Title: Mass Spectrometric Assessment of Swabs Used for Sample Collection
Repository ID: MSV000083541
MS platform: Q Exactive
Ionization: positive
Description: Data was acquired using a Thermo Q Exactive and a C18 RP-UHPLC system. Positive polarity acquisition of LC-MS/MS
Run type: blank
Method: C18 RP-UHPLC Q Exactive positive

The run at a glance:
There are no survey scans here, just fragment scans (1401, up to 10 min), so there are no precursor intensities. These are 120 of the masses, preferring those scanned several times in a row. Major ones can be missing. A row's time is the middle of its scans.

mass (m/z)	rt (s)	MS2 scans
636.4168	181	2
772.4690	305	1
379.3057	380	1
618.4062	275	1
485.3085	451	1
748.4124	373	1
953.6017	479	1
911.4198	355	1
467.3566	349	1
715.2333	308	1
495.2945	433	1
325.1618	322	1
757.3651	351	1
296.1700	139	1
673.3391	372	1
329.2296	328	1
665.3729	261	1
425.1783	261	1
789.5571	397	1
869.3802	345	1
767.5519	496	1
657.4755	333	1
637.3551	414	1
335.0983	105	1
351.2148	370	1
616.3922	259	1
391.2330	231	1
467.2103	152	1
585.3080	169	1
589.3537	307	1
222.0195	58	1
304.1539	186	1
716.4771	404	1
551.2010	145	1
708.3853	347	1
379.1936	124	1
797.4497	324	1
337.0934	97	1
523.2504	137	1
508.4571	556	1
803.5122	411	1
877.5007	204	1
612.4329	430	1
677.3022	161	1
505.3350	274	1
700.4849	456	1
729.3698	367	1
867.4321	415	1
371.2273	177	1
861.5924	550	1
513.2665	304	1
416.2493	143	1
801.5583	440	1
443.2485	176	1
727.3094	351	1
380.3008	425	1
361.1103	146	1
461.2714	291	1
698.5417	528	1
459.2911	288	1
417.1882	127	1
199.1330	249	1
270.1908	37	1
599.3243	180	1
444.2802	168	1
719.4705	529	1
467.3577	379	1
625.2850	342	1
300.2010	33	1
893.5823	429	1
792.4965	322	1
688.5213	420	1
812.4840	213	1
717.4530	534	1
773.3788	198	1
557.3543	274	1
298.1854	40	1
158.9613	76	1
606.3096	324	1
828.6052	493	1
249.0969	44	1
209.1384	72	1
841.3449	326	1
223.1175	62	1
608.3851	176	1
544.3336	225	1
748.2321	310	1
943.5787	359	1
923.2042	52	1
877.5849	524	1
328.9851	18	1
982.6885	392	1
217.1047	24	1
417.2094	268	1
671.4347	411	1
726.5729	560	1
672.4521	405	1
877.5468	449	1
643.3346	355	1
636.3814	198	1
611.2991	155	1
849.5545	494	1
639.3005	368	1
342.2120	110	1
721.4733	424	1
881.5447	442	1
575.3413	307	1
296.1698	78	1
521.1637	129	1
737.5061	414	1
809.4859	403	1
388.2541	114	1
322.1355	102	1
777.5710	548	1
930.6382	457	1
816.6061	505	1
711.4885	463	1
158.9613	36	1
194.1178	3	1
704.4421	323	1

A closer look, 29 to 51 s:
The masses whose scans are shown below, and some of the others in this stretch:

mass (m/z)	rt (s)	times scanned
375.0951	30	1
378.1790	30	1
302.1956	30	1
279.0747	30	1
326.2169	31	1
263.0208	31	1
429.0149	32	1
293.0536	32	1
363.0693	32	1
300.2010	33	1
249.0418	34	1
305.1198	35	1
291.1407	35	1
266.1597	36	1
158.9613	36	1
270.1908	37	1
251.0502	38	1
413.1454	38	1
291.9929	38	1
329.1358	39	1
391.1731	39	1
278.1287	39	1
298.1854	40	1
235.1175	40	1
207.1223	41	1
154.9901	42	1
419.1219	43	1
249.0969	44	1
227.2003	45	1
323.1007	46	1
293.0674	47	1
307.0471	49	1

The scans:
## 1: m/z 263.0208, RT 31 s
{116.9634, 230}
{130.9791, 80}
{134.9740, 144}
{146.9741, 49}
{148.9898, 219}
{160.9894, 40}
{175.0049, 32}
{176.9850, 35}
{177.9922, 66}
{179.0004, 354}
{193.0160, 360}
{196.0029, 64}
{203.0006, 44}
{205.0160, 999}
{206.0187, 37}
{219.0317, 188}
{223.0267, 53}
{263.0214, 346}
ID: Likely iron adduct ion: FeC8H15O6+. Confidence 0.93.

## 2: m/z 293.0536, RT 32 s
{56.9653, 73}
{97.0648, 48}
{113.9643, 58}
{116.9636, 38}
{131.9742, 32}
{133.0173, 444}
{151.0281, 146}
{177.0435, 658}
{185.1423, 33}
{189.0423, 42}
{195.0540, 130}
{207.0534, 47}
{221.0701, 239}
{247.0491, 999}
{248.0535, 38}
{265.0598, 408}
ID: Likely calcium adduct ion: CaC9H17O8+. Confidence 0.74.

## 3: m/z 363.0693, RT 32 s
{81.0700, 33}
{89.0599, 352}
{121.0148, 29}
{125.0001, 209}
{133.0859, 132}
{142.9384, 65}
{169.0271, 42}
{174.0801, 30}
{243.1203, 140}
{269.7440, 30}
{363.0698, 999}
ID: Small ions: 89.0599 C4H9O2+, 81.0700 C6H9+. Possible markers: 89.0599 (polyethylene glycol unit).

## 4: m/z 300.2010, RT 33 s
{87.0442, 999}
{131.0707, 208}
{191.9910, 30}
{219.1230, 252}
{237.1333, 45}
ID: Tentatively Hexaethylene glycol, OCCOCCOCCOCCOCCOCCO or a related isomer (C12H26O7, [M+NH4]+). Confidence 0.61.
Ranked candidates for C12H26O7 [M+NH4]+: Hexaethylene glycol, OCCOCCOCCOCCOCCOCCO (30%); something else (70%)
Fragment ions: 87.0442 C4H7O2+; 131.0707 C6H11O3+; 219.1230 C10H19O5+; 237.1333 C10H21O6+

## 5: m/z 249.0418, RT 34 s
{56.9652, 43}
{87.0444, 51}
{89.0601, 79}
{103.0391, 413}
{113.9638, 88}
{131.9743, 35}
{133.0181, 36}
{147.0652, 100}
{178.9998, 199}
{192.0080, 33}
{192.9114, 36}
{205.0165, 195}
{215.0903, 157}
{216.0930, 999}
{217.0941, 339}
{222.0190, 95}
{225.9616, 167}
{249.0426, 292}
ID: Small ions: 103.0391 C4H7O3+, 89.0601 C4H9O2+, 87.0444 C4H7O2+.

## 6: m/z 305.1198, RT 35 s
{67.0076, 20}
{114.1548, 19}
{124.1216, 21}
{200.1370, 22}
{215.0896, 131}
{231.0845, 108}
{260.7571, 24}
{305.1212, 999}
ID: Candidate ion formulas, none certain: C17H21O3S+, score 0.17.

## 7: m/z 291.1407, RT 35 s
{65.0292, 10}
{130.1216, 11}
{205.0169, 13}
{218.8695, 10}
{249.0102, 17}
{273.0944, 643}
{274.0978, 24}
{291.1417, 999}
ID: Ion formula probably C11H24NaO7+. This ion alone may not settle the call.

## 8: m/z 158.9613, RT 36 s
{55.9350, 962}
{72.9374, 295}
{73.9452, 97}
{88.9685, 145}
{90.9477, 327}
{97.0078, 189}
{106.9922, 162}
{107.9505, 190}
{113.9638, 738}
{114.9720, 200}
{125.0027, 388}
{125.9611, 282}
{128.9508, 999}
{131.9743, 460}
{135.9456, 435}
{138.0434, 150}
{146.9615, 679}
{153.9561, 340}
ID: Reads as salt cluster ion. Confidence 0.80.

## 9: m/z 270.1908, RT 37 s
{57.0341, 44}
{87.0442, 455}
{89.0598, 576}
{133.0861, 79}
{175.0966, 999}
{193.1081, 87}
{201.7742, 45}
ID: Ion formula probably C11H28NO6+. Confidence 0.61.
Fragment ions: 57.0341 C3H5O+; 87.0442 C4H7O2+; 89.0598 C4H9O2+; 175.0966 C8H15O4+; 193.1081 C8H17O5+

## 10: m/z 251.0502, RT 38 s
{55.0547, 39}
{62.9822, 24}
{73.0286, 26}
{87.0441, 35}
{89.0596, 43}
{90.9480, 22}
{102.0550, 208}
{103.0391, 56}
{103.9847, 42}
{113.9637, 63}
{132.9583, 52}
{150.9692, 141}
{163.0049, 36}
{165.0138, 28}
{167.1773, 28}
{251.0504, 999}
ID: Small ions: 73.0286 C3H5O2+, 55.0547 C4H7+.

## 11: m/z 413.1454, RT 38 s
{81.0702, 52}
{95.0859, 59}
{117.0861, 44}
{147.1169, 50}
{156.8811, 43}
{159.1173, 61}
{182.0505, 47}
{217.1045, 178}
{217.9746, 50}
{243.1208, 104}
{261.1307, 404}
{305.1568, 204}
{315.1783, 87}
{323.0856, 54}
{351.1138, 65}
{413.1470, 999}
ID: Small ions: 159.1173 C12H15+, 147.1169 C11H15+, 95.0859 C7H11+, 81.0702 C6H9+.

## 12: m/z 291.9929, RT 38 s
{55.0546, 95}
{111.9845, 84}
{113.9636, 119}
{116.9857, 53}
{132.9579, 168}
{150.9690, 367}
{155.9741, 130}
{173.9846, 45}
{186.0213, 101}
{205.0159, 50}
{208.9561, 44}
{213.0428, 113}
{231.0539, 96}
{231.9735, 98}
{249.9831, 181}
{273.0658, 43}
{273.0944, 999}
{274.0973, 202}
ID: Likely iron adduct ion: FeC14H8N2O2+. Confidence 0.64.

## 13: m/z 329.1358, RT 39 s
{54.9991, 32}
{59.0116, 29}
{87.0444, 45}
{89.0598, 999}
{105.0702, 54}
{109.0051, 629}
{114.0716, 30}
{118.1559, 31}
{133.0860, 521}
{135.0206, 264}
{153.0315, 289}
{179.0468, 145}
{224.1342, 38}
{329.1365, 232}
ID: Candidate ion formulas, none certain: C12H26O8P+, score 0.66; C17H22NaO5+, score 0.24. If right, neutral C12H25O8P, [M+H]+. Assuming C12H26O8P+: assigned ions: 179.0468 C6H12O4P+, 153.0315 C4H10O4P+, 135.0206 C4H8O3P+, 109.0051 C2H6O3P+, 105.0702 C8H9+, 89.0598 C4H9O2+, 87.0444 C4H7O2+.

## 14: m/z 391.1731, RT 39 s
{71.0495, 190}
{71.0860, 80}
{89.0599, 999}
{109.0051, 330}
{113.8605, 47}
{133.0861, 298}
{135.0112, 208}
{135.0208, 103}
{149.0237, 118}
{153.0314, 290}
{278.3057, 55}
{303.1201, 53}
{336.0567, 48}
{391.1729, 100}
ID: Small ions: 89.0599 C4H9O2+, 71.0860 C5H11+, 71.0495 C4H7O+. Possible markers: 89.0599 (polyethylene glycol unit). Candidate ion formulas, none certain: C19H28NaO7+, score 0.30.

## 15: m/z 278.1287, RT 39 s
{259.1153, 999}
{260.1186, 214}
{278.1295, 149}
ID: Ion formula probably C10H22NaO7+. The selected precursor is its M+1 isotope peak. Confidence 0.58.

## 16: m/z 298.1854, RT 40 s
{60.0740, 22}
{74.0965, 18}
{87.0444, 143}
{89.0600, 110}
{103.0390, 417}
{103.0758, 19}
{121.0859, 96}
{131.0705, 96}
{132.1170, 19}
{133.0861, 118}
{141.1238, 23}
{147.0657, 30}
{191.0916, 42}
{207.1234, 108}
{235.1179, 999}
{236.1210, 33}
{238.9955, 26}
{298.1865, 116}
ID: C12H28NO7+; most likely C12H24O7 as [M+NH4]+. No structure assigned. Confidence 0.89.
Fragment ions: 87.0444 C4H7O2+; 89.0600 C4H9O2+; 103.0390 C4H7O3+; 121.0859 C5H13O3+; 131.0705 C6H11O3+; 207.1234 C9H19O5+ (loss of C3H9NO2); 235.1179 C10H19O6+; 298.1865 C12H28NO7+ (precursor)

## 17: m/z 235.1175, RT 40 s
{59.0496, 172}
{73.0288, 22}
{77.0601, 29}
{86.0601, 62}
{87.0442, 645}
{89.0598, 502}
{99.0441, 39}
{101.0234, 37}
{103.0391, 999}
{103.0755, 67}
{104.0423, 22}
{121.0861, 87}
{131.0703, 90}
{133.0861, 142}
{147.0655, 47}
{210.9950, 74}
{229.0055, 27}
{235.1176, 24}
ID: C10H19O6+; most likely C10H18O6 as [M+H]+. No structure assigned. Confidence 0.71.
Ranked candidates: O=C1COCCOCCOCCOCCO1 as [M+H]+ (in silico) (12%); O=C(CO)OCCOCCOCCOCCO as [M+H-H2O]+ (5%); something else (83%)
Fragment ions: 59.0496 C3H7O+; 87.0442 C4H7O2+; 89.0598 C4H9O2+; 103.0391 C4H7O3+; 103.0755 C5H11O2+; 121.0861 C5H13O3+; 131.0703 C6H11O3+; 147.0655 C6H11O4+ (loss of C4H8O2); 235.1176 C10H19O6+ (precursor)

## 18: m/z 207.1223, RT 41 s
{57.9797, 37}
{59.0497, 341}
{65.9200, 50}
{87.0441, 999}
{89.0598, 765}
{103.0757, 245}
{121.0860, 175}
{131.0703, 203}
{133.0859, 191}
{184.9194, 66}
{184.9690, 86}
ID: Tentatively methyl 3-[2-(2-methoxyethoxy)ethoxy]propanoate, COCCOCCOCCC(=O)OC or a related isomer (C9H18O5, [M+H]+). Confidence 0.51.
Ranked candidates for C9H18O5 [M+H]+: methyl 3-[2-(2-methoxyethoxy)ethoxy]propanoate, COCCOCCOCCC(=O)OC (46%); something else (54%)
Fragment ions: 59.0497 C3H7O+; 87.0441 C4H7O2+; 89.0598 C4H9O2+; 103.0757 C5H11O2+; 121.0860 C5H13O3+ (loss of C4H6O2); 131.0703 C6H11O3+ (loss of C3H8O2)

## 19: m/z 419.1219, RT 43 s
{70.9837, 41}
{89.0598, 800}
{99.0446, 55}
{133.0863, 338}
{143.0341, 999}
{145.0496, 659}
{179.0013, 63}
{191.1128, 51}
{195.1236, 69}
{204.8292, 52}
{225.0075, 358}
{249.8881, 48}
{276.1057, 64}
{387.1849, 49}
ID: C14H27O12S+; most likely C14H26O12S as [M+H]+. No structure assigned. Confidence 0.76.
Fragment ions: 89.0598 C4H9O2+; 99.0446 C5H7O2+; 143.0341 C6H7O4+; 145.0496 C6H9O4+; 179.0013 C5H7O5S+; 195.1236 C8H19O5+; 225.0075 C6H9O7S+

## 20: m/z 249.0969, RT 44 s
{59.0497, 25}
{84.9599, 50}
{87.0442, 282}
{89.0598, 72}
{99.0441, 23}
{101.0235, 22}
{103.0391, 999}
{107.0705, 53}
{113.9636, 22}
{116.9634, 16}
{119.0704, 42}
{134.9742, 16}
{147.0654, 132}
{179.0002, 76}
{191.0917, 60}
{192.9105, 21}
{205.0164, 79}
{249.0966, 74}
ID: C10H17O7+; most likely C10H16O7 as [M+H]+. No structure assigned. Confidence 0.86.
Ranked candidates for C10H16O7 [M+H]+: 1,4,7,10,13-pentaoxacyclopentadecane-2,6-dione, O=C1COCC(=O)OCCOCCOCCO1 (19%); 1,4,7,10,13-pentaoxacyclopentadecane-2,12-dione, O=C1COCCOCCOCC(=O)OCCO1 (4%); O=C1COCCOCCOCCOC(=O)CO1 (in silico) (3%); O=C1COCCOCC(=O)OCCOCCO1 (in silico) (3%); something else (71%)
Fragment ions: 87.0442 C4H7O2+; 89.0598 C4H9O2+; 103.0391 C4H7O3+; 107.0705 C4H11O3+; 119.0704 C5H11O3+; 147.0654 C6H11O4+; 191.0917 C8H15O5+ (loss of C2H2O2); 249.0966 C10H17O7+ (precursor)

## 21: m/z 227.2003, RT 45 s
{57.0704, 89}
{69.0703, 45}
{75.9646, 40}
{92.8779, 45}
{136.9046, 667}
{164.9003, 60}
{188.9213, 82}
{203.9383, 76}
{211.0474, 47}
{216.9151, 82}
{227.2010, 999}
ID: Small ions: 69.0703 C5H9+, 57.0704 C4H9+.

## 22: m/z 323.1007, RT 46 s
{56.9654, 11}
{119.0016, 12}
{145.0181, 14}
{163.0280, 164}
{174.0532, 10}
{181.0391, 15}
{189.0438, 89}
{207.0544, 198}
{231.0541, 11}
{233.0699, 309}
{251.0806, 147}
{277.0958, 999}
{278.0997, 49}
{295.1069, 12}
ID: Reads as metal adduct ion. Confidence 0.51.

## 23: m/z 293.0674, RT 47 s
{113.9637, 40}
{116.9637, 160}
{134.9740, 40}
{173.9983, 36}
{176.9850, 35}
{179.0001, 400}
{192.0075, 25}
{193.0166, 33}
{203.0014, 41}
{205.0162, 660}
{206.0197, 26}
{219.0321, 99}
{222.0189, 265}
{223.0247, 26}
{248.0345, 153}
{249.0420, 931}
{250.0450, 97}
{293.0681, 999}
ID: Likely iron adduct ion: FeC8H19N3O5+. Confidence 0.72.

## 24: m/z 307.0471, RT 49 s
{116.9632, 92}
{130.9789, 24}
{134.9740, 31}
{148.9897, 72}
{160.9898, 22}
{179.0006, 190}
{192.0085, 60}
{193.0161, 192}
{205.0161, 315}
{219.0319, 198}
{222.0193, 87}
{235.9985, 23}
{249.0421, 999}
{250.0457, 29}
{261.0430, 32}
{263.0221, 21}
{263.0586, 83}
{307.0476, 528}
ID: Candidate ion formulas, none certain: C13H12N2O5P+, score 0.26; C14H12ClN2O4+, score 0.10.

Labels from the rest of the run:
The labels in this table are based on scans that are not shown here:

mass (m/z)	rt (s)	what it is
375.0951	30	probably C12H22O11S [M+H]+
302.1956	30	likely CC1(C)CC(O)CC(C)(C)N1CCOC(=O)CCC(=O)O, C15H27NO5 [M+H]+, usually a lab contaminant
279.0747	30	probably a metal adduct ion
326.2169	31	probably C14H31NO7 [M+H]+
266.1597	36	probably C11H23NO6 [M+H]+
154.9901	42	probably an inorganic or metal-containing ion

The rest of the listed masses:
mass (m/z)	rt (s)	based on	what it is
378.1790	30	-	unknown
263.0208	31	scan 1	probably an iron adduct ion
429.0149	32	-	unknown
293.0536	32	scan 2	probably a calcium adduct ion
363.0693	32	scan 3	unknown
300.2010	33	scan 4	tentatively Hexaethylene glycol or an isomer, C12H26O7 [M+NH4]+, usually a lab contaminant
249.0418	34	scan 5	unknown
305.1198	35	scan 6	unknown
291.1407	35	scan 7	tentatively C11H24NaO7+
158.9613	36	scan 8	probably a salt cluster ion
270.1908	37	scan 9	tentatively C11H28NO6+
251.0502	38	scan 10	unknown
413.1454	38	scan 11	unknown
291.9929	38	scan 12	probably an iron adduct ion
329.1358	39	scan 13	unknown
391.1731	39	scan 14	unknown
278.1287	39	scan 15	perhaps an isotope peak of C10H22NaO7+
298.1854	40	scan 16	probably C12H24O7 [M+NH4]+
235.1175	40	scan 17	probably C10H18O6 [M+H]+
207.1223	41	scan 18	tentatively methyl 3-[2-(2-methoxyethoxy)ethoxy]propanoate or an isomer, C9H18O5 [M+H]+, usually a lab contaminant
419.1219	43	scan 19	probably C14H26O12S [M+H]+
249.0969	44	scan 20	probably C10H16O7 [M+H]+
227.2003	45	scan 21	unknown
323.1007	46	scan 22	probably a metal adduct ion
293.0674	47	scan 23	probably an iron adduct ion
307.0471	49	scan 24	unknown